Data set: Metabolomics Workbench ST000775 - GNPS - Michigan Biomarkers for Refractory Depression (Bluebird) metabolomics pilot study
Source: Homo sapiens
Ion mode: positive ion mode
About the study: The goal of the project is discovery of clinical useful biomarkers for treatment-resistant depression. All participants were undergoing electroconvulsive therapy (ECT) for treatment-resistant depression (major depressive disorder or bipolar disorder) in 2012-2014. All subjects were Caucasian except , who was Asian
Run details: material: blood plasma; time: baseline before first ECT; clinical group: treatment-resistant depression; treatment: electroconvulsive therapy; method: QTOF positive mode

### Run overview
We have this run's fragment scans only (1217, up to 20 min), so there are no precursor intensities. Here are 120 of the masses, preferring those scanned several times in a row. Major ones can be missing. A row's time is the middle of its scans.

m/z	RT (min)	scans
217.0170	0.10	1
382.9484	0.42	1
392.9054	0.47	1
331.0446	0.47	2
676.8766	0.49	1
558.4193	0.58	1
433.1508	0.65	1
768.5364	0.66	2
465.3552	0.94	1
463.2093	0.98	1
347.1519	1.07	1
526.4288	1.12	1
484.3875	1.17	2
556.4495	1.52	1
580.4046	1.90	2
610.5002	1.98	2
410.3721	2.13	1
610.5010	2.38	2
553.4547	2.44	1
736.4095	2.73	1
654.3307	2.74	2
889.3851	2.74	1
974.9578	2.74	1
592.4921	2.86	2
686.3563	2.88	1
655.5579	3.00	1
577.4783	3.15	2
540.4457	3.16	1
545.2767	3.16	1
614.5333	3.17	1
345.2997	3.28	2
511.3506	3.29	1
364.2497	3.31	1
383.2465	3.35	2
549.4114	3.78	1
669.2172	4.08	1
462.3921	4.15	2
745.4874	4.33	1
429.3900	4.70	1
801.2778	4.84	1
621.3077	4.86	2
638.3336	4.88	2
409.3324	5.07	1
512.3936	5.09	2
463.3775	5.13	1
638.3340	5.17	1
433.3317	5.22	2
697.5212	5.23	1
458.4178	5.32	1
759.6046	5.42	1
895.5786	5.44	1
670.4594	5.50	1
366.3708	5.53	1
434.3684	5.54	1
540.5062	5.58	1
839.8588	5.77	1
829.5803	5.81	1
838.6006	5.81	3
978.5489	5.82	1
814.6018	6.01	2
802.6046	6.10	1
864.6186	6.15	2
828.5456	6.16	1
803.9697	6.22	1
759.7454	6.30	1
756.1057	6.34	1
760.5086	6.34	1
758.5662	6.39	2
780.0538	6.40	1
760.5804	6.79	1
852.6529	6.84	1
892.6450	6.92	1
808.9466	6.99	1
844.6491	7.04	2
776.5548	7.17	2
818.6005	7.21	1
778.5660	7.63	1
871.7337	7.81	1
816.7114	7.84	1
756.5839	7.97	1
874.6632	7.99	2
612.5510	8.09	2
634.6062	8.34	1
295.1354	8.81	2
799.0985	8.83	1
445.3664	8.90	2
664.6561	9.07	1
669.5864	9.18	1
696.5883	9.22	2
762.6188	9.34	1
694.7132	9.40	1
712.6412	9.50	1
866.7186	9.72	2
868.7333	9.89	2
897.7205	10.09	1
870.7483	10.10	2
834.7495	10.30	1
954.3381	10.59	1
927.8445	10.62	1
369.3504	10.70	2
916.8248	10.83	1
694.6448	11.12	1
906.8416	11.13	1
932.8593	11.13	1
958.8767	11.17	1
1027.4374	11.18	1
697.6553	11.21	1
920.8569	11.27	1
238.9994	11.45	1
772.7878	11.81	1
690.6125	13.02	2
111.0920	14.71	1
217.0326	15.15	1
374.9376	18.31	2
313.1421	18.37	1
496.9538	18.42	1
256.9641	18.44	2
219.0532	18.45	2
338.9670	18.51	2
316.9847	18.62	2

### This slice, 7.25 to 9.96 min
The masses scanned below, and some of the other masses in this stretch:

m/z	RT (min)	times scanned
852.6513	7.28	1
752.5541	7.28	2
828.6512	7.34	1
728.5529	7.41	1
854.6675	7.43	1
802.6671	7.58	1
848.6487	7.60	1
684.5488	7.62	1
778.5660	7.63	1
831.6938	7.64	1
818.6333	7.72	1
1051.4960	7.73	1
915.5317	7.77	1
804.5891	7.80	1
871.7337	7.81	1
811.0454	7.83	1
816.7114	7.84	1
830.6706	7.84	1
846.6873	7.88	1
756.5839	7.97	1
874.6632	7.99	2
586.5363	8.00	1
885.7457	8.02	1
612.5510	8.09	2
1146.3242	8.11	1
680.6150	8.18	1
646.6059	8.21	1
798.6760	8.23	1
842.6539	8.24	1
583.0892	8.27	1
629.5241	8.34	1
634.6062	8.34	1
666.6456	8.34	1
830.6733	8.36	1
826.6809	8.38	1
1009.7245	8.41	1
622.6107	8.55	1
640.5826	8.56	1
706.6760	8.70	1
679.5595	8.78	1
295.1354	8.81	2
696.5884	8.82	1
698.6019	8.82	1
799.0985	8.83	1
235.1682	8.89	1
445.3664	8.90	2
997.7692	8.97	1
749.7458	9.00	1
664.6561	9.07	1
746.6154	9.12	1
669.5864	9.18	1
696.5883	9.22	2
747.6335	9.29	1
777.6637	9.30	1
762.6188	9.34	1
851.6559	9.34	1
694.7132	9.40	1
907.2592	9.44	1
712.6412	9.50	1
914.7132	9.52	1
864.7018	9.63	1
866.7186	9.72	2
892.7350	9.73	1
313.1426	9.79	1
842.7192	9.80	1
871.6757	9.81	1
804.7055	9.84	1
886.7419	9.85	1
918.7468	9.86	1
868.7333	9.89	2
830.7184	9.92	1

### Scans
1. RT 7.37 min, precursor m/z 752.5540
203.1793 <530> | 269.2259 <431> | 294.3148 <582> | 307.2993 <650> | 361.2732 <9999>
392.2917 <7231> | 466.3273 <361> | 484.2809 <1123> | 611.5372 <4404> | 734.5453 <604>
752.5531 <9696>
[M+H]+ of C43H78NO7P. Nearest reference: PE O-38:5; the fit is partial. Only the total of carbons and double bonds is known. Class: ether phosphatidylethanolamine.
Peaks: 203.1793 C15H23+; 269.2259 C20H29+; 294.3148 C20H40N+; 307.2993 C21H39O+; 361.2732 C23H37O3+; 392.2917 C20H43NO4P+; 466.3273 C23H49NO6P+; 734.5453 C43H77NO6P+ (loss of H2O); 752.5531 C43H79NO7P+ precursor

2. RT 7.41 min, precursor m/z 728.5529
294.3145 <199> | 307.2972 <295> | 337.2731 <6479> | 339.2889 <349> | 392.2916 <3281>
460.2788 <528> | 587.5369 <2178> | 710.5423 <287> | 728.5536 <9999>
[M+H]+ of PE O-36:3, C41H78NO7P; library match, given at the level the spectrum supports. Only the total of carbons and double bonds is known. Class: ether phosphatidylethanolamine.
Peaks: 294.3145 C20H40N+; 337.2731 C21H37O3+; 339.2889 C21H39O3+; 392.2916 C20H43NO4P+; 728.5536 C41H79NO7P+ precursor

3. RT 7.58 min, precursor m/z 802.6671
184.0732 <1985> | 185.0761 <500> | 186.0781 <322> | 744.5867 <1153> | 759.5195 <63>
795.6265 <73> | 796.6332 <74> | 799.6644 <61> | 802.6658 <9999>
Lipid: PC O-38:1 (C46H92NO7P, [M+H]+). Sum composition; the individual chains are not resolved.
Peaks: 184.0732 C5H15NO4P+; 802.6658 C46H93NO7P+ precursor

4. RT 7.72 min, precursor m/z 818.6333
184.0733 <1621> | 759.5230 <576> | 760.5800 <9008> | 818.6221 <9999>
Composition C47H90NNaO6P+; not identified further. Another ion of the same compound would help confirm this. (p = 0.97).
Peaks: 760.5800 C44H82NaO6P+•

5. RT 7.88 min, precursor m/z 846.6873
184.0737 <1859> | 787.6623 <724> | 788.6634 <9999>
Tentative composition C48H97NO8P+. (p = 0.74).
Peaks: 184.0737 C5H15NO4P+; 787.6623 C46H92O7P+ (loss of C2H5NO)

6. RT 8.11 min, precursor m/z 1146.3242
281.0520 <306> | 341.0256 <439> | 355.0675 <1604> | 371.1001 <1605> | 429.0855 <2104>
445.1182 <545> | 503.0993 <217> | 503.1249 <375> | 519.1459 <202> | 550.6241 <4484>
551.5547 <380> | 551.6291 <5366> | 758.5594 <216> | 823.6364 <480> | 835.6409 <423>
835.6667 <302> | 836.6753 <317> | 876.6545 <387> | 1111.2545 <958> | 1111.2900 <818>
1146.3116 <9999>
Likely siloxane background ion. A better scan would help confirm this. (p = 0.93)

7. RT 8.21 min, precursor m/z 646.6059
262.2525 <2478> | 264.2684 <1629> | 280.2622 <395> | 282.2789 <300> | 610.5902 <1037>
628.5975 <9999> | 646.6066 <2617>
Composition C42H80NO3+; not identified further.

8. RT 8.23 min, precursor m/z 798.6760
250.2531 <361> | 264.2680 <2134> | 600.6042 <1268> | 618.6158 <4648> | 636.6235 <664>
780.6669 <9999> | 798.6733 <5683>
Formula C47H91NO8 ([M+H]+), rings plus double bonds: 3. No structure assigned.
Peaks: 264.2680 C18H34N+; 618.6158 C41H80NO2+

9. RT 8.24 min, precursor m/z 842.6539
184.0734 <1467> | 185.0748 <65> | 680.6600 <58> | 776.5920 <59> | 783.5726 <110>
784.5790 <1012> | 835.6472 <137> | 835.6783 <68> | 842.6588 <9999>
phosphatidylcholine; PC 40:2; C48H92NO8P; [M+H]+. Sum composition; the individual chains are not resolved.
Peaks: 184.0734 C5H15NO4P+; 776.5920 C46H83NO6P+; 842.6588 C48H93NO8P+ precursor

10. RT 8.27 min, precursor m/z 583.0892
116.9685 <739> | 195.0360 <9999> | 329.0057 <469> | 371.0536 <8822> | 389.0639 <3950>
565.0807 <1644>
Mass differences fit H2O to 565.0807. Ranked ion formulas (unconfirmed): C27H24N2O9PS+, score 0.19. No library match.

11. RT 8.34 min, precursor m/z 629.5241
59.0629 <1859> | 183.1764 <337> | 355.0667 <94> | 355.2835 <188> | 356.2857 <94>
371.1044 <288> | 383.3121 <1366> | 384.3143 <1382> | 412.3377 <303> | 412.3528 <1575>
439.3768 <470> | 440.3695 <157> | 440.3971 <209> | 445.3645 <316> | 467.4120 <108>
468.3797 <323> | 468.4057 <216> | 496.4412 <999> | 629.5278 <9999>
Composition C39H74KO3+; not identified further. Another ion of the same compound would help confirm this.

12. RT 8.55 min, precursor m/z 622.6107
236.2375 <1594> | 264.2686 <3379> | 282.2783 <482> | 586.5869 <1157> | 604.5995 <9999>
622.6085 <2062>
Lipid: Cer 40:1;O2 (C40H79NO3, [M+H]+). Only the total of carbons and double bonds is known.
Peaks: 236.2375 C16H30N+; 264.2686 C18H34N+; 282.2783 C18H36NO+; 622.6085 C40H80NO3+ precursor

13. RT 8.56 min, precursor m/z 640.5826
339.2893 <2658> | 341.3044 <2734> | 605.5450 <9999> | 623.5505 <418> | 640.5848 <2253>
Tentative composition C39H78NO5+. Another ion of the same compound would help confirm this.

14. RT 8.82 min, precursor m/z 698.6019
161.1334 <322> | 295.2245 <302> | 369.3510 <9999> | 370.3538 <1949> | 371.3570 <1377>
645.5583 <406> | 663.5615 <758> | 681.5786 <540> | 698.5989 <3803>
Likely formula C45H76O4 ([M+NH4]+, ion C45H80NO4+). (p = 0.92). Likely class: Steroids and steroid derivatives.
Peaks: 369.3510 C27H45+; 645.5583 C45H73O2+ (loss of 2 H2O + NH3)

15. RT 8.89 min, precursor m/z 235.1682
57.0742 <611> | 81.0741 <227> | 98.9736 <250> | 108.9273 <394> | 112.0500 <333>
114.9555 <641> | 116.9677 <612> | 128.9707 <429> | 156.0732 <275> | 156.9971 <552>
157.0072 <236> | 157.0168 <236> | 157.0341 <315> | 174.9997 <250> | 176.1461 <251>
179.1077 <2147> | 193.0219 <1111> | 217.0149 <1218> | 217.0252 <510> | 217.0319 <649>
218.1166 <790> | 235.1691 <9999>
Likely formula C15H22O2 ([M+H]+, ion C15H23O2+).

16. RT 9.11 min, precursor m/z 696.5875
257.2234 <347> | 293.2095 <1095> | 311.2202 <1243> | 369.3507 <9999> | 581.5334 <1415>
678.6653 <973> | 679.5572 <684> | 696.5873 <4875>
Likely formula C45H74O4 ([M+NH4]+, ion C45H78NO4+). (p = 0.89). Likely class: Steroids and steroid derivatives. A better scan would help confirm this.
Peaks: 369.3507 C27H45+; 581.5334 C40H69O2+; 696.5873 C45H78NO4+ precursor

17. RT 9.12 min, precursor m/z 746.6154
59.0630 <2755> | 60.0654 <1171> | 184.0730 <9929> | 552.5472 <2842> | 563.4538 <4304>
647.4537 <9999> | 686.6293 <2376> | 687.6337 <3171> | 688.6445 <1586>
Tentative composition C42H86N2O6P+. What was isolated is the M+1 isotope of that ion. (p = 0.50)

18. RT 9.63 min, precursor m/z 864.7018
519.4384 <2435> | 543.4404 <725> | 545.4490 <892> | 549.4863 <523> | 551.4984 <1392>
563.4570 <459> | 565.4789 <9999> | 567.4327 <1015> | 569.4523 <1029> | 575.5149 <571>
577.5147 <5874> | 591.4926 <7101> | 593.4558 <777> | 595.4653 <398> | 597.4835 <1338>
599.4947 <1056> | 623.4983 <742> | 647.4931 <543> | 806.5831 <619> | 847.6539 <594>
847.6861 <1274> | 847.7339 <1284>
Composition C55H94NO6+; not identified further. A better scan would help confirm this.

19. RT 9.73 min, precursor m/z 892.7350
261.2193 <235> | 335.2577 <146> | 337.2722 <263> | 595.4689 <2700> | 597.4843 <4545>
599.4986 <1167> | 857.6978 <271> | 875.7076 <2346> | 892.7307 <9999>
Formula only (level 4): ion C57H98NO6+; adduct uncertain.
Peaks: 337.2722 C21H37O3+; 892.7307 C57H98NO6+ precursor

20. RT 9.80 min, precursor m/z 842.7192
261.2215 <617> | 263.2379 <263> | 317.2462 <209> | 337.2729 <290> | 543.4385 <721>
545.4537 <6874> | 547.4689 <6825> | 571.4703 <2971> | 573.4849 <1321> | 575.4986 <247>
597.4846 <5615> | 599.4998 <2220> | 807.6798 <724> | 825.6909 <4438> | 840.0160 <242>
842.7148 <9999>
Precursor ion composition C53H96NO6+; no structure assigned.
Peaks: 261.2215 C18H29O+; 337.2729 C21H37O3+; 543.4385 C35H59O4+; 571.4703 C37H63O4+

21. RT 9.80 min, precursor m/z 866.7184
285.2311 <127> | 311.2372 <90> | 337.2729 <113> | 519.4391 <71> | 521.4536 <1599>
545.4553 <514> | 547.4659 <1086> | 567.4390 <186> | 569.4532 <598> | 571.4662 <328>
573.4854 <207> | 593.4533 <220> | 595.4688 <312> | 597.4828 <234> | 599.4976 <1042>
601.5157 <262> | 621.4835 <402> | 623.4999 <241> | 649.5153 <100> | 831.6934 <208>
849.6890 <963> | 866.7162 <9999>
Level 4: C55H96NO6+.
Peaks: 311.2372 C22H31O+; 337.2729 C21H37O3+; 519.4391 C33H59O4+; 545.4553 C35H61O4+; 567.4390 C37H59O4+; 573.4854 C37H65O4+; 831.6934 C55H91O5+ (loss of H2O + NH3); 866.7162 C55H96NO6+ precursor

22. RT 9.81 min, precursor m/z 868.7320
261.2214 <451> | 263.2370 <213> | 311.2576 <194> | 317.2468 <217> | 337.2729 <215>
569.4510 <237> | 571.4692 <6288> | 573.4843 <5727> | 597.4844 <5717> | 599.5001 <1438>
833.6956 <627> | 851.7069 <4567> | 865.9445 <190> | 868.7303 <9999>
Level 4: C55H98NO6+.
Peaks: 261.2214 C18H29O+

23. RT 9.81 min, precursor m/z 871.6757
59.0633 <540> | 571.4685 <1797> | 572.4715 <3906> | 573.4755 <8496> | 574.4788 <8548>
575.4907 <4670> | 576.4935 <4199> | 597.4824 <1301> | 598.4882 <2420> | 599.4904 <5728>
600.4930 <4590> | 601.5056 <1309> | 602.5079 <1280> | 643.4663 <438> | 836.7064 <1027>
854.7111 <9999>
Composition C55H92NaO6+; not identified further. Another ion of the same compound would help confirm this.

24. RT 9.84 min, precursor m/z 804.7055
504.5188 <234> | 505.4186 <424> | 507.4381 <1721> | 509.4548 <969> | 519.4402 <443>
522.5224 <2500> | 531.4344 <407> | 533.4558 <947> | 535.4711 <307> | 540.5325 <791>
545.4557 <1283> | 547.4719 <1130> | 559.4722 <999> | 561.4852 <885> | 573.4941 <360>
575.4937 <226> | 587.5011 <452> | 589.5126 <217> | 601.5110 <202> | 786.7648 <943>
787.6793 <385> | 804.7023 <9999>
Level 4: C50H94NO6+.
Peaks: 509.4548 C32H61O4+; 519.4402 C33H59O4+; 522.5224 C34H68NO2+; 533.4558 C34H61O4+; 535.4711 C34H63O4+; 545.4557 C35H61O4+; 547.4719 C35H63O4+; 559.4722 C36H63O4+; 587.5011 C38H67O4+; 787.6793 C50H91O6+ (loss of NH3); 804.7023 C50H94NO6+ precursor

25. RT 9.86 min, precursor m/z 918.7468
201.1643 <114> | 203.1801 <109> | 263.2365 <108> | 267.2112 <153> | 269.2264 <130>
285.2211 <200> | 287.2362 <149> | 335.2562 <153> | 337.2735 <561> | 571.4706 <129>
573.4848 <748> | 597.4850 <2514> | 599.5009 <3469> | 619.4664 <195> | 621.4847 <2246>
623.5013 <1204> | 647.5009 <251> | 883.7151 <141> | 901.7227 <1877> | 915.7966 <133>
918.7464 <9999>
Formula only (level 4): ion C59H100NO6+; adduct uncertain.
Peaks: 267.2112 C20H27+; 285.2211 C20H29O+; 287.2362 C20H31O+; 337.2735 C21H37O3+; 599.5009 C39H67O4+; 623.5013 C41H67O4+; 647.5009 C43H67O4+; 883.7151 C59H95O5+ (loss of H2O + NH3); 918.7464 C59H100NO6+ precursor

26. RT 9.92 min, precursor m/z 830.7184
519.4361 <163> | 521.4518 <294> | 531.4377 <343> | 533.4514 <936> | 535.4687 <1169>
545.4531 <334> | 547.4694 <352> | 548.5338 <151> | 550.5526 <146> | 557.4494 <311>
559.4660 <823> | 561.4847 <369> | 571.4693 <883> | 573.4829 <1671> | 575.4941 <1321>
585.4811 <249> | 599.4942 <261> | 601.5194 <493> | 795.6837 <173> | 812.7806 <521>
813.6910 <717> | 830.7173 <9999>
Formula only (level 4): ion C52H96NO6+; adduct uncertain.
Peaks: 575.4941 C36H65NO4+•; 599.4942 C38H65NO4+•; 601.5194 C39H69O4+; 795.6837 C52H91O5+ (loss of H2O + NH3); 830.7173 C52H96NO6+ precursor

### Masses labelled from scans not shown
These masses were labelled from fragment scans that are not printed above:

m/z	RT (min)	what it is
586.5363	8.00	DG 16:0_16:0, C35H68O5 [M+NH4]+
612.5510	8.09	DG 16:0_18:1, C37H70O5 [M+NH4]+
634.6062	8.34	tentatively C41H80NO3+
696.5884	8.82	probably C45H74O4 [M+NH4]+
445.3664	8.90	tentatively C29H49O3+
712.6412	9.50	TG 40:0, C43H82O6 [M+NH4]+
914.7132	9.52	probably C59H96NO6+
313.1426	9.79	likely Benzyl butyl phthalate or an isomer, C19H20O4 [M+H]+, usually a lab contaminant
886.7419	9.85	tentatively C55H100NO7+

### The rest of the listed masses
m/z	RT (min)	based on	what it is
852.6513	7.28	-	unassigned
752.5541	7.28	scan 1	tentatively PE O-38:5 or an isomer, C43H78NO7P [M+H]+
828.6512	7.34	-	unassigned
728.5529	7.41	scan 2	putatively PE O-36:3, C41H78NO7P [M+H]+
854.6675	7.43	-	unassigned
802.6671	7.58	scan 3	PC O-38:1, C46H92NO7P [M+H]+
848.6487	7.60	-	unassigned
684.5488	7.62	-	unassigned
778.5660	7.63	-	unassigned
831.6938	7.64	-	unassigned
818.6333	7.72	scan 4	probably C47H90NNaO6P+
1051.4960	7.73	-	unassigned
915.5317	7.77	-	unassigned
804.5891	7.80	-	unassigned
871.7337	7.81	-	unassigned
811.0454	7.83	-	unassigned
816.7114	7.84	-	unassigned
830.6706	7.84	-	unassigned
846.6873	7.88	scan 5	tentatively C48H97NO8P+
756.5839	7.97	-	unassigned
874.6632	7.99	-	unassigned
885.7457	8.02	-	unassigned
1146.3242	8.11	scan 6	probably a siloxane background ion
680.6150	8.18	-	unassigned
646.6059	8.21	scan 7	probably C42H80NO3+
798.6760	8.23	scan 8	probably C47H91NO8 [M+H]+
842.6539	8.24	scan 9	PC 40:2, C48H92NO8P [M+H]+
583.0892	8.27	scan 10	unassigned
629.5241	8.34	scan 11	probably C39H74KO3+
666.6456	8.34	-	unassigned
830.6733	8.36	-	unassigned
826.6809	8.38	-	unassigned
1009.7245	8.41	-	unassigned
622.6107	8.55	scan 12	Cer 40:1;O2, C40H79NO3 [M+H]+
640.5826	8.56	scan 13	tentatively C39H78NO5+
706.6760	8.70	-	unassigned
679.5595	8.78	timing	probably [M+H]+ of the molecule that gives 696.5884 (C45H74O4)
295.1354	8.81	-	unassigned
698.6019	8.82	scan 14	probably C45H76O4 [M+NH4]+
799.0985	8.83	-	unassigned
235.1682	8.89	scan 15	probably C15H22O2 [M+H]+
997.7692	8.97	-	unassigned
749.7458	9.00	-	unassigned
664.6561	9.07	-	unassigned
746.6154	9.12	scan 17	perhaps an isotope peak of C42H86N2O6P+
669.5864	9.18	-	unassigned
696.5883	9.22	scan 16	probably C45H74O4 [M+NH4]+
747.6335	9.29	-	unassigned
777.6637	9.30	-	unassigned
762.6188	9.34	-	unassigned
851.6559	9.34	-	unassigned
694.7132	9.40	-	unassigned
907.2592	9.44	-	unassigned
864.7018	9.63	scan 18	probably C55H94NO6+
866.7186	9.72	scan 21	C55H96NO6+
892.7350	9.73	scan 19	C57H98NO6+
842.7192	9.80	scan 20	C53H96NO6+
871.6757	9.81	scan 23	probably C55H92NaO6+
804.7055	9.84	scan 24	C50H94NO6+
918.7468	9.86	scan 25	C59H100NO6+
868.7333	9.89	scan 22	C55H98NO6+
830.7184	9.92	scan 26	C52H96NO6+

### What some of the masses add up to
- At 8.82 min, 2 masses probably come from one molecule, C45H74O4: 696.5884 [M+NH4]+ and 679.5595 [M+H]+.